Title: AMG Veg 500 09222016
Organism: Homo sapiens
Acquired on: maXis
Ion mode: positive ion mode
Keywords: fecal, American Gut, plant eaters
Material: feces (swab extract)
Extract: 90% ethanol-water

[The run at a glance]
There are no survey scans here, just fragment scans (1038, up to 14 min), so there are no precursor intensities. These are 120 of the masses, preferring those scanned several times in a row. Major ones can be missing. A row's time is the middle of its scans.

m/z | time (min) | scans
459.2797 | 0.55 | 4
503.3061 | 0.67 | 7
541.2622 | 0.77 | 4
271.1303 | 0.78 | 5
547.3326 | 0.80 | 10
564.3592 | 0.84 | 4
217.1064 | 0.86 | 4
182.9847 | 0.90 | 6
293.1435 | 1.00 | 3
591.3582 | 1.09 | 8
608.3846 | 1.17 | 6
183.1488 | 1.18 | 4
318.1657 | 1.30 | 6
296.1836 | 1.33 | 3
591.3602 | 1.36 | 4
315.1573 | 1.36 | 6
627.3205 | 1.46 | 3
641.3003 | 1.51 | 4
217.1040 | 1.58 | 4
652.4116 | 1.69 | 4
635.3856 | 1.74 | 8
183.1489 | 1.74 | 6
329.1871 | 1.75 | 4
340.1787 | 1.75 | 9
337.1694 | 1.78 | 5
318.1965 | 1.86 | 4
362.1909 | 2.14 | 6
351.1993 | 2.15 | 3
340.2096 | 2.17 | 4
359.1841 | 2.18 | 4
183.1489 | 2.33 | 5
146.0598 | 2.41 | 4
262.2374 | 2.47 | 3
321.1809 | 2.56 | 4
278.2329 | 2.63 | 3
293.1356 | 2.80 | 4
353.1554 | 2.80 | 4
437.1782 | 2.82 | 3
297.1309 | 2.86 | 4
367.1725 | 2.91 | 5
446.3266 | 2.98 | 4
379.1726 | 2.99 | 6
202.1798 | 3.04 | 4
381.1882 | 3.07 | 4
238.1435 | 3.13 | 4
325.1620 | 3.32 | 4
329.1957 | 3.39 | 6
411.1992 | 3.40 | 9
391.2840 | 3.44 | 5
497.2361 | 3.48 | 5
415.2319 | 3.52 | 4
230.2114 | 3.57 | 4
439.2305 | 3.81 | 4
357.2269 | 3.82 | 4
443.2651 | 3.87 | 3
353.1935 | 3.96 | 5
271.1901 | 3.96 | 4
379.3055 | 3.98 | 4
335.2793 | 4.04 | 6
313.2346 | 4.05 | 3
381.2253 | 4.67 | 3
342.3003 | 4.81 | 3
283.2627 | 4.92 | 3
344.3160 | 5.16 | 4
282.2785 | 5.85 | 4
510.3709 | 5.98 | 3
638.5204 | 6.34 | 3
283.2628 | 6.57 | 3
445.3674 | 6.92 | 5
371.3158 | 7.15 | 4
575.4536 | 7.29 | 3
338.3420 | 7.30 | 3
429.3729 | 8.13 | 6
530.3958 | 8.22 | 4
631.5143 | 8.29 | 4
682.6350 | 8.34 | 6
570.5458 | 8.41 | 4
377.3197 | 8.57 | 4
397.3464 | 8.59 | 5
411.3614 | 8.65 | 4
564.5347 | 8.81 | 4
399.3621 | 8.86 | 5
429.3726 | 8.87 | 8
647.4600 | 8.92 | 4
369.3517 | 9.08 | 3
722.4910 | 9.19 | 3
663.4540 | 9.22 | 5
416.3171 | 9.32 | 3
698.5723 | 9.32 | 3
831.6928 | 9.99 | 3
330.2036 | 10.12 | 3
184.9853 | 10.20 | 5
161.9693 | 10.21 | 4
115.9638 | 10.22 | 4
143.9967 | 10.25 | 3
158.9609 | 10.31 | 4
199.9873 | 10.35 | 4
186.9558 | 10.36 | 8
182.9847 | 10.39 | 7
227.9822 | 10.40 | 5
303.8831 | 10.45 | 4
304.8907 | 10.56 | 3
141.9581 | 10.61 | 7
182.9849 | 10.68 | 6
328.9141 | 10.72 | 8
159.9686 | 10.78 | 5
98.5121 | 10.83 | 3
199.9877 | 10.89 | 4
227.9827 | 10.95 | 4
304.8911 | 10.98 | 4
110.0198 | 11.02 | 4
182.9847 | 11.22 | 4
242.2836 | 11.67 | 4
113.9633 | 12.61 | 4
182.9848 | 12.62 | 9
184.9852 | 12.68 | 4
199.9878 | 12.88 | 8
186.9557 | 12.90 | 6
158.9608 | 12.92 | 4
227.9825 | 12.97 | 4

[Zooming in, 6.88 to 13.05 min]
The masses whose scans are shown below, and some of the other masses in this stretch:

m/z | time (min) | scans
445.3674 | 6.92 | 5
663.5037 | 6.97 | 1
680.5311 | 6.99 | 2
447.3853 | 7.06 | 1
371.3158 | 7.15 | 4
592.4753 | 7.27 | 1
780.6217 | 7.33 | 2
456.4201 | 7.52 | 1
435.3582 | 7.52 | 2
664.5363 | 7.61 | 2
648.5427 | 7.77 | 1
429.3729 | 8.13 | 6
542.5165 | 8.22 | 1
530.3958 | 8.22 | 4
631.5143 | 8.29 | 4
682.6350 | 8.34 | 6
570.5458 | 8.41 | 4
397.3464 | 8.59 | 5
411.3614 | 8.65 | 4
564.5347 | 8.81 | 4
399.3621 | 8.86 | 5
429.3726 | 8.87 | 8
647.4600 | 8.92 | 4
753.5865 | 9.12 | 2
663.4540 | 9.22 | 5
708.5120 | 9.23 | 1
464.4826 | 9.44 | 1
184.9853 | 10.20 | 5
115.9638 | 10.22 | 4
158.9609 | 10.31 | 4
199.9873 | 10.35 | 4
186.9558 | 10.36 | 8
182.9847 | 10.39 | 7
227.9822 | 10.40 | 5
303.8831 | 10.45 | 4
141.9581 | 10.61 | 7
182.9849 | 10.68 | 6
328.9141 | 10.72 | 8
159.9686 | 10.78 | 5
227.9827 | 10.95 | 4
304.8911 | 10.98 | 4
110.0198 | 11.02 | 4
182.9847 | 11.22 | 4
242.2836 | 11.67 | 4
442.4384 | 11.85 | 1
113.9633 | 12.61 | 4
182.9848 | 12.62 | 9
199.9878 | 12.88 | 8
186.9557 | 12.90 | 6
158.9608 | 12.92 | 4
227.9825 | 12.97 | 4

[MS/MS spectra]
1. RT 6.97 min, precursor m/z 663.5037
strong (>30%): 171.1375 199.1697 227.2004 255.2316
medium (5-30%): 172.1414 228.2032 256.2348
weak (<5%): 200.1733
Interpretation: Ion formula C36H71O10+; adduct and structure open. Another ion of the same compound would help confirm this. (p = 0.96).
Assigned peaks:
171.1375: C10H19O2+
227.2004: C14H27O2+
255.2316: C16H31O2+

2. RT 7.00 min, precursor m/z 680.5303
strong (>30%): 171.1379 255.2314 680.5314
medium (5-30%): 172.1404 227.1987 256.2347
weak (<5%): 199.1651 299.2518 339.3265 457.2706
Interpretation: Ion C36H74NO10+, likely [M+NH4]+ of C36H70O10; structure open. (p = 0.97).
Ranked candidates for C36H70O10 [M+NH4]+:
CCCCCCCCCCCCCC(=O)OCCOCCOCCOCCOCCOCCOCCOC(=O)CCCCCCC (in silico), p=20%
not listed, p=80%
Assigned peaks:
171.1379: C10H19O2+
227.1987: C14H27O2+
255.2314: C16H31O2+
680.5314: precursor

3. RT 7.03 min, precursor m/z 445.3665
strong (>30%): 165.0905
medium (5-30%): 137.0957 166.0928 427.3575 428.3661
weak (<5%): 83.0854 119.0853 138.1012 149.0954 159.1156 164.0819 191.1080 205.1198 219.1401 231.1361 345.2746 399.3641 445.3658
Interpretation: Ion formula C29H49O3+; adduct and structure open. (p = 1.00). Class: Prenol lipids.
Assigned peaks:
137.0957: C9H13O+
165.0905: C10H13O2+
427.3575: C29H47O2+ loss of H2O
445.3658: precursor

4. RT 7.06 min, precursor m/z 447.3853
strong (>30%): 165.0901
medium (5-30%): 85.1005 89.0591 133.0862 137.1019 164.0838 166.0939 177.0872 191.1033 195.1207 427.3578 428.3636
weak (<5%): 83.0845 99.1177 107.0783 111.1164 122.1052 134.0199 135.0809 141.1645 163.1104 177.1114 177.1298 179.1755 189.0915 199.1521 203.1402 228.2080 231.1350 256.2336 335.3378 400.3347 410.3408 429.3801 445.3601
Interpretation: Small ions: 133.0862 C6H13O3+, 89.0591 C4H9O2+, 85.1005 C6H13+. Commonly read as 89.0591 (polyethylene glycol unit), though other structures fit.

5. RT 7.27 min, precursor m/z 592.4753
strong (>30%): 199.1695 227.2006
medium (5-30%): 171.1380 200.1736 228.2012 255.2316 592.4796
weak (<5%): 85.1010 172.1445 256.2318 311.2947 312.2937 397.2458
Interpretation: Small ions: 171.1380 C10H19O2+. Tentative formulas, best first: C32H66NO8+ 0.14; C39H62NO3+ 0.13.

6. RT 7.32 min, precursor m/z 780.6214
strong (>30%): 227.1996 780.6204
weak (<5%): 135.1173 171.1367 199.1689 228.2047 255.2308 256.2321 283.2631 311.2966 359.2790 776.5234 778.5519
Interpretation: Best ion formula, uncertain: C42H86NO11+. (p = 0.57).
Ranked candidates for C42H82O11 [M+NH4]+:
CCCCCCCCCCCCCC(=O)OCCOCCOCCOCCOCCOCCOCCOCCOC(=O)CCCCCCCCCCC (in silico), p=14%
not listed, p=86%
Assigned peaks:
171.1367: C10H19O2+
199.1689: C12H23O2+
227.1996: C14H27O2+
283.2631: C18H35O2+
780.6204: precursor

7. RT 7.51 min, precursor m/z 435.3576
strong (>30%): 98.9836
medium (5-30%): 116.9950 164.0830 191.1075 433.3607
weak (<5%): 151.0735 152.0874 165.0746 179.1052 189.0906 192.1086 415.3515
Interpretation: [M+H]+ of C24H51O4P; a weak lead is Tris(2-ethylhexyl)phosphate, CCCCC(CC)COP(=O)(OCC(CC)CCCC)OCC(CC)CCCC or something close to it. (p = 0.52). Class: Organic phosphoric acids and derivatives. This scan alone may not settle the call.
Ranked candidates for C24H51O4P [M+H]+:
Tris(2-ethylhexyl)phosphate, CCCCC(CC)COP(=O)(OCC(CC)CCCC)OCC(CC)CCCC, p=29%
didodecyl hydrogen phosphate, CCCCCCCCCCCCOP(=O)(O)OCCCCCCCCCCCC, p=5%
trioctyl phosphate, CCCCCCCCOP(=O)(OCCCCCCCC)OCCCCCCCC, p=4%
not listed, p=62%
Assigned peaks:
98.9836: H4O4P+

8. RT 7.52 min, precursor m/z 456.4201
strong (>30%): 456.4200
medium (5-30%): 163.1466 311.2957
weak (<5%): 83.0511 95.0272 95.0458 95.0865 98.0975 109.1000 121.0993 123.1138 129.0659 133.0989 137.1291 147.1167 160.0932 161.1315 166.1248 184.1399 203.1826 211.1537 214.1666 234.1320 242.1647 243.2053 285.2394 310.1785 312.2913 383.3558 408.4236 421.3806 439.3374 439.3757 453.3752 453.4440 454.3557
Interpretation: Neutral losses: H2O + NH3 to 421.3806. Small ions: 163.1466 C12H19+, 161.1315 C12H17+, 147.1167 C11H15+, 109.1000 C8H13+.

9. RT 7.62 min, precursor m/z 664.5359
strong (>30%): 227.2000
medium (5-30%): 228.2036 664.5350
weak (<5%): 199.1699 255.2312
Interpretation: Ion C36H74NO9+, likely [M+NH4]+ of C36H70O9; structure open. (p = 0.93).
Assigned peaks:
227.2000: C14H27O2+
664.5350: precursor

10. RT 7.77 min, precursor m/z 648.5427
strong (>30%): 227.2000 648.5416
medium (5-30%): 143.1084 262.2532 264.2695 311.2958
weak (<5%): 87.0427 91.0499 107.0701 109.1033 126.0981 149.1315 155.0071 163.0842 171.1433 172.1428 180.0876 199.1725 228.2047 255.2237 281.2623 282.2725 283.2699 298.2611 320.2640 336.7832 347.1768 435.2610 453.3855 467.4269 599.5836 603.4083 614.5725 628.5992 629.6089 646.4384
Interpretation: Small ions: 172.1428 C8H18N3O+, 149.1315 C11H17+, 107.0701 C4H11O3+, 87.0427 C4H7O2+.

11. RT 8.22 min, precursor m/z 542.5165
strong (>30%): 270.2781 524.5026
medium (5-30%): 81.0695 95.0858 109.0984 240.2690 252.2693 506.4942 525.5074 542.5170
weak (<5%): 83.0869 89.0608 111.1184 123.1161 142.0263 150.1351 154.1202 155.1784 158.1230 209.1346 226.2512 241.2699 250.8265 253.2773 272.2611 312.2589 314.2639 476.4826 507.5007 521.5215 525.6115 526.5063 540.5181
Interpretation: Ion C33H68NO4+, likely [M+H]+ of C33H67NO4; structure open. (p = 0.97). Class: Sphingolipids.
Assigned peaks:
81.0695: C6H9+
95.0858: C7H11+
240.2690: C16H34N+
270.2781: C17H36NO+
524.5026: C33H66NO3+ loss of H2O
542.5170: precursor

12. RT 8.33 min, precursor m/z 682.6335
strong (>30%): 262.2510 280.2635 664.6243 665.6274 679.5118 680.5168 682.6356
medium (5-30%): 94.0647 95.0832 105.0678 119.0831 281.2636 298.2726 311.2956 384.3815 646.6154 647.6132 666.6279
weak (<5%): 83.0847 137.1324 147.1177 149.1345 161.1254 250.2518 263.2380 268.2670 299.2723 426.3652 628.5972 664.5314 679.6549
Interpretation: Ion C42H84NO5+, likely [M+H]+ of C42H83NO5; structure open. (p = 0.98).
Assigned peaks:
94.0647: C6H8N+
262.2510: C18H32N+
280.2635: C18H34NO+
298.2726: C18H36NO2+
299.2723: C22H35+
384.3815: C24H50NO2+
664.6243: C42H82NO4+ loss of H2O
682.6356: precursor

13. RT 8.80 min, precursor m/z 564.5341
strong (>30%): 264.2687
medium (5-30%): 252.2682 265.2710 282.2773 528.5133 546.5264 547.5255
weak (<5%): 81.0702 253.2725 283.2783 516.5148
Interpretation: ceramide; Cer 18:1;O2/18:1; C36H69NO3; [M+H]+.
Assigned peaks:
252.2682: C17H34N+
264.2687: C18H34N+
282.2773: C18H36NO+
528.5133: C36H66NO+ loss of 2 H2O

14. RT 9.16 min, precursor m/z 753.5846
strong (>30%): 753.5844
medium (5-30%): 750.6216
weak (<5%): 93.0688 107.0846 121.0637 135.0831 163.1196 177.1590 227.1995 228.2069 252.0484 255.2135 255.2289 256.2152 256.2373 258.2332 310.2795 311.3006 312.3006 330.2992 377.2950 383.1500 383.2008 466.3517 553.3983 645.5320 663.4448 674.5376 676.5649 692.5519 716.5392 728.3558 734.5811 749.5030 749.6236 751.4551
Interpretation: Small ions: 107.0846 C8H11+, 93.0688 C7H9+.

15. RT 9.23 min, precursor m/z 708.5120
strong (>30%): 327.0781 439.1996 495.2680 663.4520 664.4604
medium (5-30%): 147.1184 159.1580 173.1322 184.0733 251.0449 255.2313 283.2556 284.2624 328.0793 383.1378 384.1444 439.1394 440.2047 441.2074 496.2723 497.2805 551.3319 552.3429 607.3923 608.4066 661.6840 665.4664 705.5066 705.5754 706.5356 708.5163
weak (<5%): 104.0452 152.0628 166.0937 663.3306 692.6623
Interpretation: Neutral losses: C2H7N to 663.4520. Small ions: 173.1322 C13H17+.

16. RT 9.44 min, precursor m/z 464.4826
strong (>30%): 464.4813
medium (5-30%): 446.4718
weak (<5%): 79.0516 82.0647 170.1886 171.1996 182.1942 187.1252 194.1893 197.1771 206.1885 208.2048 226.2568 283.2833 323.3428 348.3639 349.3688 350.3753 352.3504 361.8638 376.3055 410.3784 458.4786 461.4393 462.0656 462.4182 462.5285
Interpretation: Best ion formula, uncertain: C31H62NO+.

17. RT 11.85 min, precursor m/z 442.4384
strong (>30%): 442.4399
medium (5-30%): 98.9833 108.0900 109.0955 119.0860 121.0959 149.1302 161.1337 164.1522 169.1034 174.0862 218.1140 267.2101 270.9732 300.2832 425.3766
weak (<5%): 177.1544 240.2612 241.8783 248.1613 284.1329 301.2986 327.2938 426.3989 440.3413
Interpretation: Small ions: 174.0862 C6H12N3O3+, 121.0959 C4H13N2O2+.

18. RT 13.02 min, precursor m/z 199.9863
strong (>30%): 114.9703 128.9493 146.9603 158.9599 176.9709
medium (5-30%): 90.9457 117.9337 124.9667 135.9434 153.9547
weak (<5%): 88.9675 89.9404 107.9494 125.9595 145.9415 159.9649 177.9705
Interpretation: Likely inorganic or metal-containing ion. (p = 0.80)

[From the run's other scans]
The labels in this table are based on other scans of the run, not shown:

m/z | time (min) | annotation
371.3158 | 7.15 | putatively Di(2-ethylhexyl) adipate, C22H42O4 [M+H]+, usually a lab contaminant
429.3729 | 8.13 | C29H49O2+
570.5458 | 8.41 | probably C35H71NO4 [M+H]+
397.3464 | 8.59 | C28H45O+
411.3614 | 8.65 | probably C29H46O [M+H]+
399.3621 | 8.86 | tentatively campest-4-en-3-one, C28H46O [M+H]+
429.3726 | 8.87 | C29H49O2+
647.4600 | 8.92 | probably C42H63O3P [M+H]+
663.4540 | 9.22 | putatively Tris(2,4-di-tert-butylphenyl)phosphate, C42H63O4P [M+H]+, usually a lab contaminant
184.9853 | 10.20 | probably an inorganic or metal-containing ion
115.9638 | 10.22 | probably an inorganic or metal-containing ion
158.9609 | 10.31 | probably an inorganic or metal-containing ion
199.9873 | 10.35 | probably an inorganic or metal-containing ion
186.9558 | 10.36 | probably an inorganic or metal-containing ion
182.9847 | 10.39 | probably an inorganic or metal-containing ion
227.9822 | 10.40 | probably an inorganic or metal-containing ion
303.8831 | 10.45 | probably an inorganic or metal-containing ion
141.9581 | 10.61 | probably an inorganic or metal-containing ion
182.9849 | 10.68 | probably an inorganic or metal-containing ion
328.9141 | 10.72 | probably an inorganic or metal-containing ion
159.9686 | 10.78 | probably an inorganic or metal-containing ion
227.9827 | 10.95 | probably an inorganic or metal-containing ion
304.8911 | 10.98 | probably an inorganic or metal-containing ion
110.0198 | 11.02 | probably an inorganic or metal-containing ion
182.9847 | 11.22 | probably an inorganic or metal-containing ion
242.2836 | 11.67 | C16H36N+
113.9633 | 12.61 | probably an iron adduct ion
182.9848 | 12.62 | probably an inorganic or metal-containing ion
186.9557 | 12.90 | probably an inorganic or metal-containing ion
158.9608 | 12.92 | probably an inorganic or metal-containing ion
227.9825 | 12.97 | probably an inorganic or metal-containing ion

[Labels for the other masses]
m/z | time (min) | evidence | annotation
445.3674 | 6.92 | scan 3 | C29H49O3+
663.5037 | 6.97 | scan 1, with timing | probably [M+H]+ of the molecule that gives 680.5311 (C36H70O10)
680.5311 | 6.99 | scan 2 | probably C36H70O10 [M+NH4]+
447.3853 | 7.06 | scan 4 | not assigned
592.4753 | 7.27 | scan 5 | not assigned
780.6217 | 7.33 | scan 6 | tentatively C42H86NO11+
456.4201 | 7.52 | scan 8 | not assigned
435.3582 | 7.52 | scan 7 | tentatively Tris(2-ethylhexyl)phosphate or an isomer, C24H51O4P [M+H]+, usually a lab contaminant
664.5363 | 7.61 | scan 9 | probably C36H70O9 [M+NH4]+
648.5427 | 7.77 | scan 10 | not assigned
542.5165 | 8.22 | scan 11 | probably C33H67NO4 [M+H]+
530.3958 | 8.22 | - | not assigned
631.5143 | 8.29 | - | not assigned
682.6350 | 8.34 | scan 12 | probably C42H83NO5 [M+H]+
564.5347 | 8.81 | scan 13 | Cer 18:1;O2/18:1, C36H69NO3 [M+H]+
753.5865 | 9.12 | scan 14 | not assigned
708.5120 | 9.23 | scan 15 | not assigned
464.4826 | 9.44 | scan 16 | tentatively C31H62NO+
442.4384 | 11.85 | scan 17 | not assigned
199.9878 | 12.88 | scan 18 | probably an inorganic or metal-containing ion

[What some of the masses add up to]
- At 6.99 min, 2 masses probably come from one molecule, C36H70O10: 680.5311 [M+NH4]+ and 663.5037 [M+H]+.